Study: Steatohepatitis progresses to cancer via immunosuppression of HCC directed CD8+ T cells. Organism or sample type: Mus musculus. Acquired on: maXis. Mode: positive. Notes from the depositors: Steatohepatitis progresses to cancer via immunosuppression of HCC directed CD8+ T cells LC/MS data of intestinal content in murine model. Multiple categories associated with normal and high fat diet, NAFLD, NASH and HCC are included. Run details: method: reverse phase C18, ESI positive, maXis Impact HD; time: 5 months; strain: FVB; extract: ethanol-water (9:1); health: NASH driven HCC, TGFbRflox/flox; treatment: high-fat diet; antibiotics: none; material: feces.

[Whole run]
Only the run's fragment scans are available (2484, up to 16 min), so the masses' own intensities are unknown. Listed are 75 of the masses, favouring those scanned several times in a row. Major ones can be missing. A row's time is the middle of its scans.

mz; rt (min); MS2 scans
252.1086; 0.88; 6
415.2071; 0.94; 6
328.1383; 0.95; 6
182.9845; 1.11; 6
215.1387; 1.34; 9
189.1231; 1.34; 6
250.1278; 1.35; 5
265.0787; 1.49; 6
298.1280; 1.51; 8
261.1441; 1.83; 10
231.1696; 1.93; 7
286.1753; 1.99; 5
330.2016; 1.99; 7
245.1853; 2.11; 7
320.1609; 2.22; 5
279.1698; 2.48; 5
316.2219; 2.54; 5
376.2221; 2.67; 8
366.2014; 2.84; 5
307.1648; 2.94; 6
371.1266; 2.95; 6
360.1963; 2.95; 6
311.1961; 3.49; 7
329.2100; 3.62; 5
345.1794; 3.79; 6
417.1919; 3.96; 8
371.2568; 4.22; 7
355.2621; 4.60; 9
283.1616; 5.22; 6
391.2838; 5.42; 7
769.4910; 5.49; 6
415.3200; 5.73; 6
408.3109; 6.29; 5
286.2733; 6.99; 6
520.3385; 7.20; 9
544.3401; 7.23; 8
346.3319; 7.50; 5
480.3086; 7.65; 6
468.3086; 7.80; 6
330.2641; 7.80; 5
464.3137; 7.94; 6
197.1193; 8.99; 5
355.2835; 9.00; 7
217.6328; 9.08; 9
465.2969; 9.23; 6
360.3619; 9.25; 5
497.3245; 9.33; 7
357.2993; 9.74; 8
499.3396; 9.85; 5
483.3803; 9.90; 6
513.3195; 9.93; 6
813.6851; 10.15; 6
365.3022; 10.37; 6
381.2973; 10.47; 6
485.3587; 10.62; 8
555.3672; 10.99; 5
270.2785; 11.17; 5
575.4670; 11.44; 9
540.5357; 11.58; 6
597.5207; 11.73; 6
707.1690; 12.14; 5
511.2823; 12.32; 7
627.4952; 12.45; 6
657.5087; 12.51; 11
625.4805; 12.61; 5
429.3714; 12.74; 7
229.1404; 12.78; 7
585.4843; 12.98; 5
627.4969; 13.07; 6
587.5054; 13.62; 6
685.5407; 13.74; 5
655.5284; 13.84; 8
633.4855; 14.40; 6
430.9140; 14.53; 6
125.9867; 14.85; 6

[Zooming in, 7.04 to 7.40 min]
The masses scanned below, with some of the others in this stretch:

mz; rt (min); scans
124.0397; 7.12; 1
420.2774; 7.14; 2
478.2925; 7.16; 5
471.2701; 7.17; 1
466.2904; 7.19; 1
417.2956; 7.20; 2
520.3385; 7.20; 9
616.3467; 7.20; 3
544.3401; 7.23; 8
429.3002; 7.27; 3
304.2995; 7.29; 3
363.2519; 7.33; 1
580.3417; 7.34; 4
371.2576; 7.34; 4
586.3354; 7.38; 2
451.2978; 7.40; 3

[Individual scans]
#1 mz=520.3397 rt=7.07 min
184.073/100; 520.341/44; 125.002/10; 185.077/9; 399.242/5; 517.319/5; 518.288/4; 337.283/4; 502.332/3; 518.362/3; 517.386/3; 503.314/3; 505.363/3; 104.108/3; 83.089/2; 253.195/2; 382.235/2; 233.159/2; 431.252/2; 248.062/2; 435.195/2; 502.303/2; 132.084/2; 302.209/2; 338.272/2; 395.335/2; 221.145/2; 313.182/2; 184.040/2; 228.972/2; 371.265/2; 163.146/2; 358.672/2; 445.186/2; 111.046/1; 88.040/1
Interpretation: [M+H]+ of LPC 18:2, C26H50NO7P (rule-based lipid annotation).
Fragment ions: m/z 184.073 C5H15NO4P+; m/z 520.341 C26H51NO7P+ precursor

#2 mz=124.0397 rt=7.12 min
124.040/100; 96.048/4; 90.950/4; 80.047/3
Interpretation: Tentative composition C6H6NO2+. This scan alone may not settle the call.

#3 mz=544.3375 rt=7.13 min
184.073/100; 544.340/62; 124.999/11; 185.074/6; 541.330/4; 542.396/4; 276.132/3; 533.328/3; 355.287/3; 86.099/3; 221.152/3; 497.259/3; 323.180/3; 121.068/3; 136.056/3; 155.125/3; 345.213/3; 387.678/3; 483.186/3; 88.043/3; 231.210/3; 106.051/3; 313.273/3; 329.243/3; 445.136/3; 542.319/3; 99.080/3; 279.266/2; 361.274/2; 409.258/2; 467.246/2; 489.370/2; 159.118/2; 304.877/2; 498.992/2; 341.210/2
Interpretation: Ion C28H51NO7P+, likely [M+H]+ of C28H50NO7P; structure open. This scan alone may not settle the call.
Fragment ions: m/z 124.999 C2H6O4P+; m/z 184.073 C5H15NO4P+; m/z 544.340 C28H51NO7P+ precursor

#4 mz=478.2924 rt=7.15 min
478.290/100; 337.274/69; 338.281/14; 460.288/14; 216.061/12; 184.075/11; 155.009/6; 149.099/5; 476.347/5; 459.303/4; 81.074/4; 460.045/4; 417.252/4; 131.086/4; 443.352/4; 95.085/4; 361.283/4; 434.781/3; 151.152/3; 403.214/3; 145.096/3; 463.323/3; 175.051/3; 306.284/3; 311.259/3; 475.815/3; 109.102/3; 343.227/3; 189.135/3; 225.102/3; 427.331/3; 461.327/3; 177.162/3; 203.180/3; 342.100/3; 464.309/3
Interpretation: Ion formula C23H45NO7P+; adduct and structure open. Likely class: Glycerophospholipids.
Fragment ions: m/z 95.085 C7H11+; m/z 109.102 C8H13+; m/z 131.086 C10H11+; m/z 175.051 C7H12O3P+; m/z 203.180 C15H23+; m/z 311.259 C19H35O3+; m/z 337.274 C21H37O3+; m/z 338.281 C17H41NO3P+; m/z 343.227 C22H31O3+; m/z 478.290 C23H45NO7P+ precursor

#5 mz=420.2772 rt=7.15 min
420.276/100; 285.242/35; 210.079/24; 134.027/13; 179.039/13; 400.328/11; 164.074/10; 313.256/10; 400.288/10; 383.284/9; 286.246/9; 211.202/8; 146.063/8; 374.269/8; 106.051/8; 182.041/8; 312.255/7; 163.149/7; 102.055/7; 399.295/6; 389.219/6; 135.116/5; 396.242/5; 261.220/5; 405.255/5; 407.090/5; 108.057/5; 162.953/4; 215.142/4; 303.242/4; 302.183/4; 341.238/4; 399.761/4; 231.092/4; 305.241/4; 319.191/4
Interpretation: Ion C21H42NO5S+, likely [M+H]+ of C21H41NO5S; structure open. This scan alone may not settle the call.
Fragment ions: m/z 102.055 C4H8NO2+; m/z 106.051 C3H8NO3+; m/z 108.057 C7H8O+•; m/z 134.027 C4H8NO2S+; m/z 135.116 C10H15+; m/z 146.063 C6H12NOS+; m/z 163.149 C12H19+; m/z 164.074 C6H14NO2S+; m/z 179.039 C9H9NOS+•; m/z 210.079 C7H16NO4S+; m/z 215.142 C15H19O+; m/z 285.242 C17H33O3+; m/z 313.256 C19H37OS+; m/z 420.276 C21H42NO5S+ precursor
Chance of each structure for C21H41NO5S [M+H]+: 11% CCCCCCCCCCCCCC(=O)OCC(O)CSCC(NC)C(=O)O (in silico); 89% other

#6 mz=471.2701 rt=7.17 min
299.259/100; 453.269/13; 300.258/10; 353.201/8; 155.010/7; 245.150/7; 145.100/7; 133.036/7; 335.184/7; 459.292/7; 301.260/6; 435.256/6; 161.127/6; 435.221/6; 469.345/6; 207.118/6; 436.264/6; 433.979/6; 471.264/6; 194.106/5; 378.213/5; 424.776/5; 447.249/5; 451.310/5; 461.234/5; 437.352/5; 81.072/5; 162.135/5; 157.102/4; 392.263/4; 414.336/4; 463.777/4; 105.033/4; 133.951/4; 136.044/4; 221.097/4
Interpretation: Probably LPG 15:0, C21H43O9P, as [M+H]+.
Fragment ions: m/z 105.033 C7H5O+; m/z 155.010 C3H8O5P+; m/z 157.102 C12H13+; m/z 221.097 C16H13O+; m/z 299.259 C18H35O3+; m/z 335.184 C19H27O5+

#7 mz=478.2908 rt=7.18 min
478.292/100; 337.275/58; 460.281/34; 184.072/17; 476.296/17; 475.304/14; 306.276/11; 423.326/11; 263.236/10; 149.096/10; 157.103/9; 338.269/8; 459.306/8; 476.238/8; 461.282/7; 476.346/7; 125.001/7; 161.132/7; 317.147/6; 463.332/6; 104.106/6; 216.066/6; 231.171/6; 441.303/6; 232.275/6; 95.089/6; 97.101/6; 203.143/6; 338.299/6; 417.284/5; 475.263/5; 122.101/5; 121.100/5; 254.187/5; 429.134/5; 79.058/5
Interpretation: Tentative composition C23H45NO7P+. Likely class: Glycerophospholipids.
Fragment ions: m/z 97.101 C7H13+; m/z 104.106 C5H14NO+; m/z 125.001 C2H6O4P+; m/z 149.096 C10H13O+; m/z 161.132 C12H17+; m/z 203.143 C14H19O+; m/z 216.066 C12H10NO3+; m/z 254.187 C11H29NO3P+; m/z 263.236 C18H31O+; m/z 337.275 C21H37O3+; m/z 338.269 C20H36NO3+; m/z 460.281 C23H43NO6P+; m/z 478.292 C23H45NO7P+ precursor

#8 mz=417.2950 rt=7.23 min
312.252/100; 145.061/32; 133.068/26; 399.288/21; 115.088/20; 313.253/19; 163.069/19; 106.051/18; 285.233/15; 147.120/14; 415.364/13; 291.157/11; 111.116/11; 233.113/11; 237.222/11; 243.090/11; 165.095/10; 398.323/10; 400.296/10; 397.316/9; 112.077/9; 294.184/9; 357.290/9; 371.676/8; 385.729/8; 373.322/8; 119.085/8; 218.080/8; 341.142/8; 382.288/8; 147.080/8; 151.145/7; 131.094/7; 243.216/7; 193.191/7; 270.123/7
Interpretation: Tentative composition C21H41N2O6+.

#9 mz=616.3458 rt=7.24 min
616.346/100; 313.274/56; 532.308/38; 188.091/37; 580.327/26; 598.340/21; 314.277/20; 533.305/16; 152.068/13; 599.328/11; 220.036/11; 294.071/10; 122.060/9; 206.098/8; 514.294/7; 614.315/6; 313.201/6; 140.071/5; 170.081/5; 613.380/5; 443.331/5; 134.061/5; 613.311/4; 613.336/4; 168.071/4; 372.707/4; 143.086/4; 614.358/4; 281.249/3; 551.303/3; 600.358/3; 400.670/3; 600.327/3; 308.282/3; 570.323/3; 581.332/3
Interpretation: Ion C27H55NO12P+, likely [M+H]+ of C27H54NO12P; structure open. Likely class: Glycerophospholipids.
Fragment ions: m/z 122.060 C7H8NO+; m/z 134.061 C8H8NO+; m/z 140.071 C7H10NO2+; m/z 143.086 C11H11+; m/z 170.081 C8H12NO3+; m/z 188.091 C8H14NO4+; m/z 220.036 C11H8O5+•; m/z 313.201 C17H29O5+; m/z 313.274 C19H37O3+; m/z 514.294 C26H45NO7P+; m/z 580.327 C27H51NO10P+; m/z 616.346 C27H55NO12P+ precursor
Chance of each structure for C27H54NO12P [M+H]+: 34% CCCCCCCCCCCCCCCC(=O)OCC(O)COP(=O)(O)OCCNCC1(O)OCC(O)C(O)C1O; 12% CCCCCCCCCCCCCCCC(=O)OC(CO)COP(=O)(O)OCCNCC1(O)OCC(O)C(O)C1O; 54% other

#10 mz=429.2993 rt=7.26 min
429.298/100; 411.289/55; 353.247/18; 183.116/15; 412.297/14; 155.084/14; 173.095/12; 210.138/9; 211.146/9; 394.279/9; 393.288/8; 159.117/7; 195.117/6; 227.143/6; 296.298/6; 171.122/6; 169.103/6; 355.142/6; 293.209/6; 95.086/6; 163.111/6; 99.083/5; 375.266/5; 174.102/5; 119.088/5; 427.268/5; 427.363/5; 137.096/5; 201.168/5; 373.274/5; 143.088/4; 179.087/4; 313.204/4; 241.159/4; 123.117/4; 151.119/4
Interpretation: Ion formula C27H41O4+; adduct and structure open.
Fragment ions: m/z 95.086 C7H11+; m/z 123.117 C9H15+; m/z 137.096 C9H13O+; m/z 159.117 C12H15+; m/z 183.116 C14H15+; m/z 195.117 C15H15+; m/z 227.143 C16H19O+; m/z 241.159 C17H21O+; m/z 353.247 C24H33O2+; m/z 373.274 C24H37O3+; m/z 411.289 C27H39O3+; m/z 412.297 C27H40O3+•; m/z 429.298 C27H41O4+ precursor

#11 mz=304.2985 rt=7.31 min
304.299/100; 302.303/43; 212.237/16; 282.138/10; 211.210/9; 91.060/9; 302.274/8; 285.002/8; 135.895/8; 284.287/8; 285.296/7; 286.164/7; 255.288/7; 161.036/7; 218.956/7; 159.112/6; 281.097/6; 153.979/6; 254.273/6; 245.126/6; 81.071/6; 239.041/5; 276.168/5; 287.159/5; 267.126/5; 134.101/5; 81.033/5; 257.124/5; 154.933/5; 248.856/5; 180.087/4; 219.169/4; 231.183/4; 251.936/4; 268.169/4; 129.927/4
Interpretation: Tentative composition C21H38N+.

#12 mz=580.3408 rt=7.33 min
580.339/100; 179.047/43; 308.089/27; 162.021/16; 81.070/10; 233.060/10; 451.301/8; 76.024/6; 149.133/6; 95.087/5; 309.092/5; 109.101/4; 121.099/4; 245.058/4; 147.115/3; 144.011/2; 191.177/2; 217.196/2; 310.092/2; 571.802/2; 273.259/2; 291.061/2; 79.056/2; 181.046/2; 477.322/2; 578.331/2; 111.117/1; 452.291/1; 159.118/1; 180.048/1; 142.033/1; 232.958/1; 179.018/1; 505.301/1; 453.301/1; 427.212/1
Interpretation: Tentatively CC(C)=CCCC(C)=CCCC(C)=CCCC(C)=CCSCC(NC(=O)CCC(N)C(=O)O)C(=O)NCC(=O)O or a related isomer (C30H49N3O6S, [M+H]+). Likely class: Carboxylic acids and derivatives.
Fragment ions: m/z 81.070 C6H9+; m/z 109.101 C8H13+; m/z 144.011 C5H6NO2S+; m/z 149.133 C11H17+; m/z 181.046 C4H9N2O6+; m/z 217.196 C16H25+; m/z 291.061 C13H11N2O6+; m/z 308.089 C13H14N3O6+; m/z 451.301 C25H43N2O3S+; m/z 580.339 C30H50N3O6S+ precursor

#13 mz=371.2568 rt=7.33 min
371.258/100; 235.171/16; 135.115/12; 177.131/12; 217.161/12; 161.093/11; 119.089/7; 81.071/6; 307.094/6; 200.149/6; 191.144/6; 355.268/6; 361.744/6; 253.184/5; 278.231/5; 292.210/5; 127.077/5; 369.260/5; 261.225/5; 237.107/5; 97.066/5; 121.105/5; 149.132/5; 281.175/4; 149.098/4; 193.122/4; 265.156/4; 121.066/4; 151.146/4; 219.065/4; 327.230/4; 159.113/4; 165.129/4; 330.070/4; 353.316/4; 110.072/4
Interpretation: Tentative composition C24H35O3+.

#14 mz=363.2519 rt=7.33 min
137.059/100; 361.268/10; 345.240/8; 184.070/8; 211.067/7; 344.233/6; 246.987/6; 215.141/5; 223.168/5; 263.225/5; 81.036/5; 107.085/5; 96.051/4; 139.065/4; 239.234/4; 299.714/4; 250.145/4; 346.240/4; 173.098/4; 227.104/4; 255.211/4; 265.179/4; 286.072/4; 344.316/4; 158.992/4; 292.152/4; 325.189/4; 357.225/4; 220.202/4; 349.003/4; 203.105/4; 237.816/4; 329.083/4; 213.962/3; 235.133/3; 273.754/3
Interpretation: Ion formula C22H35O4+; adduct and structure open.
Fragment ions: m/z 107.085 C8H11+; m/z 137.059 C8H9O2+; m/z 255.211 C19H27+; m/z 265.179 C16H25O3+

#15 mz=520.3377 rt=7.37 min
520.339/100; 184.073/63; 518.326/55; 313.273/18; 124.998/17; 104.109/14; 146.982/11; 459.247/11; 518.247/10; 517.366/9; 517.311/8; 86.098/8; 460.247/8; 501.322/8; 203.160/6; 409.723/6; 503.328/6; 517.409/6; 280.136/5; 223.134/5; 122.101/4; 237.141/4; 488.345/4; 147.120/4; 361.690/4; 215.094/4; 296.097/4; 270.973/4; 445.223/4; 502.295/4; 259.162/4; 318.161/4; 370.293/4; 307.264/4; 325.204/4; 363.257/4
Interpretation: A weak lead: LPC 18:2, C26H50NO7P, [M+H]+.

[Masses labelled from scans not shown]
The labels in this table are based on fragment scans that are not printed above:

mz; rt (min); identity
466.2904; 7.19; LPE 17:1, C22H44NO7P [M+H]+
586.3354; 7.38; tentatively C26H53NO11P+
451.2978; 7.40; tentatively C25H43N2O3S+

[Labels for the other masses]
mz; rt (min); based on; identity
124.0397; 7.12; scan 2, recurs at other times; tentatively C6H6NO2+ (perhaps background, or a peak's tail)
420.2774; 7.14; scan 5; probably C21H41NO5S [M+H]+
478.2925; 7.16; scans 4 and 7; C23H45NO7P+
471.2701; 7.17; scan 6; likely LPG 15:0, C21H43O9P [M+H]+
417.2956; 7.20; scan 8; tentatively C21H41N2O6+
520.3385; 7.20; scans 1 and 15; LPC 18:2, C26H50NO7P [M+H]+
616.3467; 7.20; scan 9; probably C27H54NO12P [M+H]+
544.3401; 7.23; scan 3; probably C28H50NO7P [M+H]+
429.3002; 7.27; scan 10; C27H41O4+
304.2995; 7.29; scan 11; tentatively C21H38N+
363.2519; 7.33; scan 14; C22H35O4+
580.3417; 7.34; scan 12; tentatively CC(C)=CCCC(C)=CCCC(C)=CCCC(C)=CCSCC(NC(=O)CCC(N)C(=O)O)C(=O)NCC(=O)O or an isomer, C30H49N3O6S [M+H]+
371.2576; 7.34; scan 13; tentatively C24H35O3+